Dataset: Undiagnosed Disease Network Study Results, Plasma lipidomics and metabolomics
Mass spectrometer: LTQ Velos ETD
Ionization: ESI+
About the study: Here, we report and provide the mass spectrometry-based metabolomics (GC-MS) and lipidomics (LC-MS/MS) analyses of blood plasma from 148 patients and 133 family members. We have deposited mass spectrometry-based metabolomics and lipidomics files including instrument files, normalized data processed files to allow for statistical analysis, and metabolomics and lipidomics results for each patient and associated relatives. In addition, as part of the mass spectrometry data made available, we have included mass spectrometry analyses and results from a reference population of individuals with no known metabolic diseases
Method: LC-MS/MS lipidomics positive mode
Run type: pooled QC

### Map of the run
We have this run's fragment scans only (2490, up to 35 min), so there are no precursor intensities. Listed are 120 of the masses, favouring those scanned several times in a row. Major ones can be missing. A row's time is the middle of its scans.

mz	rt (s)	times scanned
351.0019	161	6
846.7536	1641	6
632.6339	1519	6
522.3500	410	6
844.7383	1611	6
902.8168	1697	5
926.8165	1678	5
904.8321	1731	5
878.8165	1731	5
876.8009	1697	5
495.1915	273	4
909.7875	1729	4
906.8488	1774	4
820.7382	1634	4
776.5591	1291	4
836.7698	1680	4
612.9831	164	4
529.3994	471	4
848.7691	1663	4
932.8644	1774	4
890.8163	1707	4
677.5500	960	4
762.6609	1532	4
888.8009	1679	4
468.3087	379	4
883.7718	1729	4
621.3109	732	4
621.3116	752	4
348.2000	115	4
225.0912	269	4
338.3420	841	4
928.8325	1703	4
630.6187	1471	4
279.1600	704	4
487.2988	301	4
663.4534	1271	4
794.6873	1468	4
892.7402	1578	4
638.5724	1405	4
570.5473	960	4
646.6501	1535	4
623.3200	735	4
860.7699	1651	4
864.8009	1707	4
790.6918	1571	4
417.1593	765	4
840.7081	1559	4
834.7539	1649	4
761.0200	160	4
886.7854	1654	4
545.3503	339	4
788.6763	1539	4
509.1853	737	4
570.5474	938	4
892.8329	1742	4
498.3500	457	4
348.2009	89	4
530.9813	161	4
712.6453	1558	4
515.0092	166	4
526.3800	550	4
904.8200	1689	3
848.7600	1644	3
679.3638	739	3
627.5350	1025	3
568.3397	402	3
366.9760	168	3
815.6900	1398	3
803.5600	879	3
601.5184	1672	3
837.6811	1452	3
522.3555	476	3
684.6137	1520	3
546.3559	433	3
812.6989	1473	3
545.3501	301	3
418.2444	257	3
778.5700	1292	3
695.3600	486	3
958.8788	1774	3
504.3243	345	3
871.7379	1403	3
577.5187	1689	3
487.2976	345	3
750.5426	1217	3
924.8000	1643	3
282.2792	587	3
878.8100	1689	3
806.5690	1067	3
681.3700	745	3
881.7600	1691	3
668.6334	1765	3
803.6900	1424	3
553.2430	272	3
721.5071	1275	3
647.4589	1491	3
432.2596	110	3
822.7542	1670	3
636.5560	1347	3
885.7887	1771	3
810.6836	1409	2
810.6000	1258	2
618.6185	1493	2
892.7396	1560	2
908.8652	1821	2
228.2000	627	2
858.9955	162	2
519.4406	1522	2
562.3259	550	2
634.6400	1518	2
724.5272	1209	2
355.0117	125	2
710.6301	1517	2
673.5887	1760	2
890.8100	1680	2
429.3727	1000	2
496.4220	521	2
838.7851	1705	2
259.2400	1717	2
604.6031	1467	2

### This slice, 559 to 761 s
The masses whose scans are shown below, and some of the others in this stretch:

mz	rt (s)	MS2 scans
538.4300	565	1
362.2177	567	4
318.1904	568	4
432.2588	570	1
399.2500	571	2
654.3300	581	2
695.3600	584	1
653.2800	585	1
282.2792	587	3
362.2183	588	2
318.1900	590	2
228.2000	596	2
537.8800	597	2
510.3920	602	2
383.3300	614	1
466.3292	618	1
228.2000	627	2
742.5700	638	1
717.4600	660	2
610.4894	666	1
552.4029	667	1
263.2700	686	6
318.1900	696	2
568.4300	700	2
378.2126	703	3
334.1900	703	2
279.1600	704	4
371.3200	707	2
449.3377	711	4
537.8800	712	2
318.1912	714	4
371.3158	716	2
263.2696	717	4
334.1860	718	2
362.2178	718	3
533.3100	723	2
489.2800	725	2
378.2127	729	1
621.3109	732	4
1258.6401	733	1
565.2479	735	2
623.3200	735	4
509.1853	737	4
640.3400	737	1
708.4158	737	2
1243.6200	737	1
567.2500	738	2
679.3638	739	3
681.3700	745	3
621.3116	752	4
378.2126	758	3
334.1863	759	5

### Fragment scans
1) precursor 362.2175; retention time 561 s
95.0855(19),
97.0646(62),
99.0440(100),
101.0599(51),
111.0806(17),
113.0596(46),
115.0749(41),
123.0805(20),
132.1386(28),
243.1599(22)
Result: Composition C17H32NO7+; not identified further.
Assigned peaks:
95.0855 = C7H11+
97.0646 = C6H9O+
99.0440 = C5H7O2+
101.0599 = C5H9O2+
111.0806 = C7H11O+
113.0596 = C6H9O2+
115.0749 = C6H11O2+
123.0805 = C8H11O+
243.1599 = C13H23O4+ loss of C4H9NO3

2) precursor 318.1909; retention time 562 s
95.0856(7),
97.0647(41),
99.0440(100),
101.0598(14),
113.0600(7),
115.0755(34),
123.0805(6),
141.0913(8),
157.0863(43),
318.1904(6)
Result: Composition C15H28NO6+; not identified further.
Assigned peaks:
95.0856 = C7H11+
97.0647 = C6H9O+
99.0440 = C5H7O2+
101.0598 = C5H9O2+
113.0600 = C6H9O2+
115.0755 = C6H11O2+
123.0805 = C8H11O+ loss of C7H17NO5
141.0913 = C8H13O2+ loss of C7H15NO4
157.0863 = C8H13O3+ loss of C7H15NO3
318.1904 = C15H28NO6+ (precursor)

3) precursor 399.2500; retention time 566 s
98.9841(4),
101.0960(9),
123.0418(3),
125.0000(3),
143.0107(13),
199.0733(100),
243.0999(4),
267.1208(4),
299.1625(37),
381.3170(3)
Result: [M+H]+ of Tri(butoxyethyl)phosphate (C18H39O7P); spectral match. CCCCOCCOP(=O)(OCCOCCCC)OCCOCCCC.
Assigned peaks:
98.9841 = H4O4P+
101.0960 = C6H13O+
125.0000 = C2H6O4P+
143.0107 = C2H8O5P+
199.0733 = C6H16O5P+
243.0999 = C8H20O6P+ loss of C10H20O
299.1625 = C12H28O6P+ loss of C6H12O

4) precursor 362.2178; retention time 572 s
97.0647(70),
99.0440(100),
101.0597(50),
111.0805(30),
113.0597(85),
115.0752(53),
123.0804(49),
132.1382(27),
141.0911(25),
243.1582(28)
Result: Composition C17H32NO7+; not identified further.
Assigned peaks:
97.0647 = C6H9O+
99.0440 = C5H7O2+
101.0597 = C5H9O2+
111.0805 = C7H11O+
113.0597 = C6H9O2+
115.0752 = C6H11O2+
123.0804 = C8H11O+
141.0911 = C8H13O2+
243.1582 = C13H23O4+ loss of C4H9NO3

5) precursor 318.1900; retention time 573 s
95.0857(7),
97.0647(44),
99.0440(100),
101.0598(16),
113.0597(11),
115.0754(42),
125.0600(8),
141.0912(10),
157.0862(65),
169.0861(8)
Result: C15H28NO6+; most likely C15H24O6 as [M+NH4]+. No structure assigned.
Assigned peaks:
95.0857 = C7H11+
97.0647 = C6H9O+
99.0440 = C5H7O2+
101.0598 = C5H9O2+
113.0597 = C6H9O2+
115.0754 = C6H11O2+
125.0600 = C7H9O2+ loss of C8H19NO4
141.0912 = C8H13O2+ loss of C7H15NO4
157.0862 = C8H13O3+ loss of C7H15NO3
169.0861 = C9H13O3+ loss of C6H15NO3

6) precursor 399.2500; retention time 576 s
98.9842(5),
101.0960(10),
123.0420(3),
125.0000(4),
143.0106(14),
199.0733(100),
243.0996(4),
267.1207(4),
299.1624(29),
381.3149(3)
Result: C18H39O7P, [M+H]+: Tri(butoxyethyl)phosphate or an isomer (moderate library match). C(CC)COCCOP(=O)(OCCOCCCC)OCCOCCCC.
Assigned peaks:
98.9842 = H4O4P+
101.0960 = C6H13O+
125.0000 = C2H6O4P+
143.0106 = C2H8O5P+
199.0733 = C6H16O5P+
243.0996 = C8H20O6P+ loss of C10H20O
299.1624 = C12H28O6P+ loss of C6H12O

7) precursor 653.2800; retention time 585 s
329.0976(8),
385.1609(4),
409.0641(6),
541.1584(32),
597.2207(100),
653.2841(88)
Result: Ranked ion formulas (unconfirmed): C36H40F3N2O6+, score 0.28. Losses from the precursor: C4H8 to 597.2207.

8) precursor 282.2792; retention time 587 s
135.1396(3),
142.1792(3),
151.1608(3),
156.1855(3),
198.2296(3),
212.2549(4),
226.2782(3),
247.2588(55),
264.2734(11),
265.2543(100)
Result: Composition C18H36NO+; not identified further.
Assigned peaks:
265.2543 = C18H33O+ loss of NH3

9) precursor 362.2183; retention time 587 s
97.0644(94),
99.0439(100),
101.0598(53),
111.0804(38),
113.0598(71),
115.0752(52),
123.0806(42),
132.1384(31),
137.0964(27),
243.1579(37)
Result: Composition C17H32NO7+; not identified further.
Assigned peaks:
97.0644 = C6H9O+
99.0439 = C5H7O2+
101.0598 = C5H9O2+
111.0804 = C7H11O+
113.0598 = C6H9O2+
115.0752 = C6H11O2+
123.0806 = C8H11O+
137.0964 = C9H13O+

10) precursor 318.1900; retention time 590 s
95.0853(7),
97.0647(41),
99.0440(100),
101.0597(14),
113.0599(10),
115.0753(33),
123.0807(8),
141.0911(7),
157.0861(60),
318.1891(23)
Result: C15H28NO6+; most likely C15H24O6 as [M+NH4]+. No structure assigned.
Assigned peaks:
95.0853 = C7H11+
97.0647 = C6H9O+
99.0440 = C5H7O2+
101.0597 = C5H9O2+
113.0599 = C6H9O2+
115.0753 = C6H11O2+
123.0807 = C8H11O+ loss of C7H17NO5
141.0911 = C8H13O2+ loss of C7H15NO4
157.0861 = C8H13O3+ loss of C7H15NO3
318.1891 = C15H28NO6+ (precursor)

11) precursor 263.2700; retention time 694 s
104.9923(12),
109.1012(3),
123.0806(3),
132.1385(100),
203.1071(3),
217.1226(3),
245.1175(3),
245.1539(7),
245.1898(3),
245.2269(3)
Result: Best ion formula, uncertain: C14H35N2O2+.
Assigned peaks:
132.1385 = C7H18NO+ loss of C7H17NO

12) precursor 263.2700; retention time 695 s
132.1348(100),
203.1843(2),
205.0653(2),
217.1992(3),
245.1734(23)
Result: Best ion formula, uncertain: C14H35N2O2+. This scan alone may not settle the call. Much of the strong signal is not assigned to this ion.

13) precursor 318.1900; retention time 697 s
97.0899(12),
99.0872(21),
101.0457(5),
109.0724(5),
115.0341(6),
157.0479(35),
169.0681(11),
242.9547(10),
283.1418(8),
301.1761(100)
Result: Composition C15H28NO6+; not identified further. This scan alone may not settle the call. Much of the strong signal is not assigned to this ion.

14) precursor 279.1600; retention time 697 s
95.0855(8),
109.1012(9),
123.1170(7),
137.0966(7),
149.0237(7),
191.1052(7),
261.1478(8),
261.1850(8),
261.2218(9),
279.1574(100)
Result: C16H23O4+; most likely C16H22O4 as [M+H]+. No structure assigned.
Assigned peaks:
95.0855 = C7H11+ loss of C9H12O4
109.1012 = C8H13+ loss of C8H10O4
123.1170 = C9H15+ loss of C7H8O4
137.0966 = C9H13O+ loss of C7H10O3
149.0237 = C8H5O3+ loss of C8H18O
261.1478 = C16H21O3+ loss of H2O
279.1574 = C16H23O4+ (precursor)
Chance of each structure for C16H22O4 [M+H]+:
0.10 Dibutyl phthalate, CCCCOC(=O)c1ccccc1C(=O)OCCCC
0.90 not listed

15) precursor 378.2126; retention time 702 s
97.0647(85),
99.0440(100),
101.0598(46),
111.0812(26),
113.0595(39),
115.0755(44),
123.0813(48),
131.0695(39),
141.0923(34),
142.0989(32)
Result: Best ion formula, uncertain: C17H32NO8+. This spectrum alone may not be enough to confirm it.
Assigned peaks:
97.0647 = C6H9O+
99.0440 = C5H7O2+
101.0598 = C5H9O2+
111.0812 = C7H11O+
113.0595 = C6H9O2+
115.0755 = C6H11O2+
123.0813 = C8H11O+
131.0695 = C6H11O3+

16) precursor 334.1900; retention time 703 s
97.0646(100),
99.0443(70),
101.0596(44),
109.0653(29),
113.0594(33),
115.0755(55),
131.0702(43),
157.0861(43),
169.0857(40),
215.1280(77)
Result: By mass alone: 115.0755 C6H11O2+, 109.0653 C7H9O+, 99.0443 C5H7O2+.

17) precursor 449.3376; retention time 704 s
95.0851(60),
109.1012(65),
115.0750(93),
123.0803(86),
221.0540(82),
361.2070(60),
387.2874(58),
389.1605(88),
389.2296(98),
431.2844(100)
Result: Best ion formula, uncertain: C26H45N2O4+. This scan alone may not settle the call.

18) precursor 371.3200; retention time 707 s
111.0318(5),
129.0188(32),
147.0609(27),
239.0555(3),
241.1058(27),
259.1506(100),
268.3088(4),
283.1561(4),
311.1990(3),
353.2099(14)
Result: Likely siloxane background ion. This scan alone may not settle the call.

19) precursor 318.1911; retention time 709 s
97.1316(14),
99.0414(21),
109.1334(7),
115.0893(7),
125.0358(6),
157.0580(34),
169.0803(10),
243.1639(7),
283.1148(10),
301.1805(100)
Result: Composition C15H28NO6+; not identified further. This scan alone may not settle the call. Much of the strong signal is not assigned to this ion.

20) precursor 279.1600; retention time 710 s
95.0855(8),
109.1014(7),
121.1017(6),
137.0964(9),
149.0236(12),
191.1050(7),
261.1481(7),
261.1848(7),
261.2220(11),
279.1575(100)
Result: Best ion formula, uncertain: C16H23O4+.
Assigned peaks:
95.0855 = C7H11+ loss of C9H12O4
109.1014 = C8H13+ loss of C8H10O4
121.1017 = C9H13+ loss of C7H10O4
137.0964 = C9H13O+ loss of C7H10O3
149.0236 = C8H5O3+ loss of C8H18O
261.1481 = C16H21O3+ loss of H2O
279.1575 = C16H23O4+ (precursor)

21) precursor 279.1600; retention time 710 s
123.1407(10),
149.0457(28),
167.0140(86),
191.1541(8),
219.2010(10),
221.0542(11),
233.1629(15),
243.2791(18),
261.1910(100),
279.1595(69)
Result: Best ion formula, uncertain: C16H23O4+. This scan alone may not settle the call. Much of the strong signal is not assigned to this ion.

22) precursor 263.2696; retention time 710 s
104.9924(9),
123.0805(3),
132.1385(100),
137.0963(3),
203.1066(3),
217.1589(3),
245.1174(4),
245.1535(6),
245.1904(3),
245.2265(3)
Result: Best ion formula, uncertain: C14H35N2O2+.
Assigned peaks:
132.1385 = C7H18NO+ loss of C7H17NO

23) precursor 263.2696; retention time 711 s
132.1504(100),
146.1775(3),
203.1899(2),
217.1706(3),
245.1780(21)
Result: Best ion formula, uncertain: C14H35N2O2+. This scan alone may not settle the call. Much of the strong signal is not assigned to this ion.

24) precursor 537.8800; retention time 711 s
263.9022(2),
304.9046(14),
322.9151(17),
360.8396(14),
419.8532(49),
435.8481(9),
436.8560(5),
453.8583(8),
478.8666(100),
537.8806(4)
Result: Likely inorganic or metal-containing ion.

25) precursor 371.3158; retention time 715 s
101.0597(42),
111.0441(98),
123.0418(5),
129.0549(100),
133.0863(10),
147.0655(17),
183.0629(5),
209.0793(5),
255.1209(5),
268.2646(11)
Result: Tentatively Di(2-ethylhexyl) adipate, CCCCC(CC)COC(=O)CCCCC(=O)OCC(CC)CCCC (C22H42O4, [M+H]+). Class: Fatty Acyls.
Assigned peaks:
101.0597 = C5H9O2+
111.0441 = C6H7O2+
129.0549 = C6H9O3+
147.0655 = C6H11O4+
Chance of each structure for C22H42O4 [M+H]+:
0.67 Di(2-ethylhexyl) adipate, CCCCC(CC)COC(=O)CCCCC(=O)OCC(CC)CCCC
0.11 Dioctyl adipate, CCCCCCCCOC(=O)CCCCC(=O)OCCCCCCCC
0.22 not listed

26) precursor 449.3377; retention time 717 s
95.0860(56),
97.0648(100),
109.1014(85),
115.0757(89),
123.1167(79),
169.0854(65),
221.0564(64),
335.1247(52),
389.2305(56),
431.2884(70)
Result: Best ion formula, uncertain: C26H45N2O4+.

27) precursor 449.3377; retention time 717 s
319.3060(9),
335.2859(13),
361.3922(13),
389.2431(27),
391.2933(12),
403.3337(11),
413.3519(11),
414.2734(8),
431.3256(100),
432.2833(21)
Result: Best ion formula, uncertain: C26H45N2O4+.
Assigned peaks:
403.3337 = C25H43N2O2+ loss of CH2O2
431.3256 = C26H43N2O3+ loss of H2O

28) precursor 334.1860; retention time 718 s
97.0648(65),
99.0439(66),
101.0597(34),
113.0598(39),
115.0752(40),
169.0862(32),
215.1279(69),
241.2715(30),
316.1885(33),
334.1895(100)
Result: Best ion formula, uncertain: C15H28NO7+. This scan alone may not settle the call.
Assigned peaks:
97.0648 = C6H9O+
99.0439 = C5H7O2+
101.0597 = C5H9O2+
113.0598 = C6H9O2+
115.0752 = C6H11O2+
169.0862 = C9H13O3+ loss of C6H15NO4
215.1279 = C11H19O4+ loss of C4H9NO3
334.1895 = C15H28NO7+ (precursor)

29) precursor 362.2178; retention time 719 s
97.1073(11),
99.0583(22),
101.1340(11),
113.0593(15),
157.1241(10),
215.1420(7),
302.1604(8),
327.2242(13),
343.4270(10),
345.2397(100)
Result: Composition C17H32NO7+; not identified further. This scan alone may not settle the call.

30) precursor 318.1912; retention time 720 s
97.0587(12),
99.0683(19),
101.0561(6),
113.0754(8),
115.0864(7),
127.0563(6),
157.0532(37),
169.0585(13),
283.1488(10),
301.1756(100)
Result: Composition C15H28NO6+; not identified further. This scan alone may not settle the call.

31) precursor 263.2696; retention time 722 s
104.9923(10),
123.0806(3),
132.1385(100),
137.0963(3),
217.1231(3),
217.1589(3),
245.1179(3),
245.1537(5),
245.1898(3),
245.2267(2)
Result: Best ion formula, uncertain: C14H35N2O2+.
Assigned peaks:
132.1385 = C7H18NO+ loss of C7H17NO

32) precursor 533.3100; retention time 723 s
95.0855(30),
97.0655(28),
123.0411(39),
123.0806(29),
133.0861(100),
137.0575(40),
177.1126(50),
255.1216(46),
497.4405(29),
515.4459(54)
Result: By mass alone: 133.0861 C6H13O3+, 97.0655 C6H9O+, 95.0855 C7H11+.

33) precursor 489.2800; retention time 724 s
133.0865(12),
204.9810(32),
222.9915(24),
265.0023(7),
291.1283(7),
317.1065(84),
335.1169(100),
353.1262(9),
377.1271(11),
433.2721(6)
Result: By mass alone: 133.0865 C6H13O3+.

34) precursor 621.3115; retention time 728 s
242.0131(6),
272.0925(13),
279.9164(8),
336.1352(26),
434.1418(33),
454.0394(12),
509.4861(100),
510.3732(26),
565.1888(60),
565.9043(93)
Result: Composition C33H51O7P2+; not identified further. This scan alone may not settle the call. Much of the strong signal is not assigned to this ion.

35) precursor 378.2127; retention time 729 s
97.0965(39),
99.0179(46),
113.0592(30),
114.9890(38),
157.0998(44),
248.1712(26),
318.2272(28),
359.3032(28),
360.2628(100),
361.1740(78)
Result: Best ion formula, uncertain: C17H32NO8+. This scan alone may not settle the call.

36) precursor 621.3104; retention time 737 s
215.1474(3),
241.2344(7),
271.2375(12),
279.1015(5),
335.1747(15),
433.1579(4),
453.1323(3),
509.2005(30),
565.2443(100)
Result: Composition C33H51O7P2+; not identified further. This scan alone may not settle the call.

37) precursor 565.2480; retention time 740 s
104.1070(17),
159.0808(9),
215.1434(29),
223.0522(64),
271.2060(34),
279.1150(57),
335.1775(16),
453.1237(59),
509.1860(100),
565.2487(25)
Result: Best ion formula, uncertain: C29H43O7P2+.
Assigned peaks:
159.0808 = C11H11O+
215.1434 = C15H19O+
223.0522 = C11H12O3P+
271.2060 = C19H27O+
279.1150 = C15H20O3P+
335.1775 = C19H28O3P+
453.1237 = C21H27O7P2+ loss of C8H16
509.1860 = C25H35O7P2+ loss of C4H8
565.2487 = C29H43O7P2+ (precursor)

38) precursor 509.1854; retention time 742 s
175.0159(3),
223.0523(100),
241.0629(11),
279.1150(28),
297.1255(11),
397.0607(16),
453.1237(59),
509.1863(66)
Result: Likely metal adduct ion.

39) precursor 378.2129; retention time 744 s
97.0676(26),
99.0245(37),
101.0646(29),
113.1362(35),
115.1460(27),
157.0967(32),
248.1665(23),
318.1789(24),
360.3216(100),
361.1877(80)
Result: Best ion formula, uncertain: C17H32NO8+. This scan alone may not settle the call.

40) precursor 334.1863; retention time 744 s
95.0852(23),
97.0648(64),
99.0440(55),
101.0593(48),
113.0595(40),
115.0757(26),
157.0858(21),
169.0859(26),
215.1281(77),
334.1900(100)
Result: C15H28NO7+; most likely C15H24O7 as [M+NH4]+. No structure assigned. This scan alone may not settle the call.
Assigned peaks:
95.0852 = C7H11+
97.0648 = C6H9O+
99.0440 = C5H7O2+
101.0593 = C5H9O2+
113.0595 = C6H9O2+
115.0757 = C6H11O2+
157.0858 = C8H13O3+ loss of C7H15NO4
169.0859 = C9H13O3+ loss of C6H15NO4
215.1281 = C11H19O4+ loss of C4H9NO3
334.1900 = C15H28NO7+ (precursor)

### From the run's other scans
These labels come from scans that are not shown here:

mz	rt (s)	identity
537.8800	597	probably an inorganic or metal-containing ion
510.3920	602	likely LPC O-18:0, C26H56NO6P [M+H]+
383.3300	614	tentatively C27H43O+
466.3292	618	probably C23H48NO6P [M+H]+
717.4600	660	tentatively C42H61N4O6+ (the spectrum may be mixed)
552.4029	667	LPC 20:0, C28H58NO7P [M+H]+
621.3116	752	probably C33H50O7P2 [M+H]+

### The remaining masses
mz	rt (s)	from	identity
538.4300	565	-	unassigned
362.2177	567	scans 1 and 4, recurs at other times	C17H32NO7+ (perhaps background, or a peak's tail)
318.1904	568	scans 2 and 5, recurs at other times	probably C15H24O6 [M+NH4]+ (perhaps background, or a peak's tail)
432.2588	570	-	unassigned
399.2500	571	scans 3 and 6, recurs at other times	putatively Tri(butoxyethyl)phosphate, C18H39O7P [M+H]+, usually a lab contaminant (perhaps background, or a peak's tail)
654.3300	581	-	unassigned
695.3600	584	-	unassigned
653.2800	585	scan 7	unassigned
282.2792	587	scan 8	C18H36NO+
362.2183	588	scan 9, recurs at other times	C17H32NO7+ (perhaps background, or a peak's tail)
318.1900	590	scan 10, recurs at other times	probably C15H24O6 [M+NH4]+ (perhaps background, or a peak's tail)
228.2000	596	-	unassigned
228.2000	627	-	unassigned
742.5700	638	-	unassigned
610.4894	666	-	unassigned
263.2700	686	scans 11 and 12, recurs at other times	tentatively C14H35N2O2+ (perhaps background, or a peak's tail)
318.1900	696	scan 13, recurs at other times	probably C15H28NO6+ (the spectrum may be mixed) (perhaps background, or a peak's tail)
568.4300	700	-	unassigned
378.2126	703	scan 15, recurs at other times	tentatively C17H32NO8+ (perhaps background, or a peak's tail)
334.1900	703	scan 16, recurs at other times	unassigned (perhaps background, or a peak's tail)
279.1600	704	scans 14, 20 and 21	probably C16H22O4 [M+H]+
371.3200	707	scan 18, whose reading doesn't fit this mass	unassigned
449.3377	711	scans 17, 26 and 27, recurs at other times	tentatively C26H45N2O4+ (perhaps background, or a peak's tail)
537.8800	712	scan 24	probably an inorganic or metal-containing ion
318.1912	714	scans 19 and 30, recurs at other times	probably C15H28NO6+ (the spectrum may be mixed) (perhaps background, or a peak's tail)
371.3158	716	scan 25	tentatively Di(2-ethylhexyl) adipate, C22H42O4 [M+H]+, usually a lab contaminant
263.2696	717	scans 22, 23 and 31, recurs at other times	tentatively C14H35N2O2+ (perhaps background, or a peak's tail)
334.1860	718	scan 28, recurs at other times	tentatively C15H28NO7+ (perhaps background, or a peak's tail)
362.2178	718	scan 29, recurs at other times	probably C17H32NO7+ (perhaps background, or a peak's tail)
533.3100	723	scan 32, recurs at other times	unassigned (perhaps background, or a peak's tail)
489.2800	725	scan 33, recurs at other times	unassigned (perhaps background, or a peak's tail)
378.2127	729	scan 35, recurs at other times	tentatively C17H32NO8+ (perhaps background, or a peak's tail)
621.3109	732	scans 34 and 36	probably C33H51O7P2+ (the spectrum may be mixed)
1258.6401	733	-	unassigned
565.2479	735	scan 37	tentatively C29H43O7P2+
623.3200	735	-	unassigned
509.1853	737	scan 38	probably a metal adduct ion
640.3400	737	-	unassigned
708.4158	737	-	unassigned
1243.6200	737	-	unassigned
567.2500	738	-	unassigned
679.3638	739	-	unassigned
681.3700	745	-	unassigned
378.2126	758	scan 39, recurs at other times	tentatively C17H32NO8+ (perhaps background, or a peak's tail)
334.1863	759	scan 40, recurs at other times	probably C15H24O7 [M+NH4]+ (perhaps background, or a peak's tail)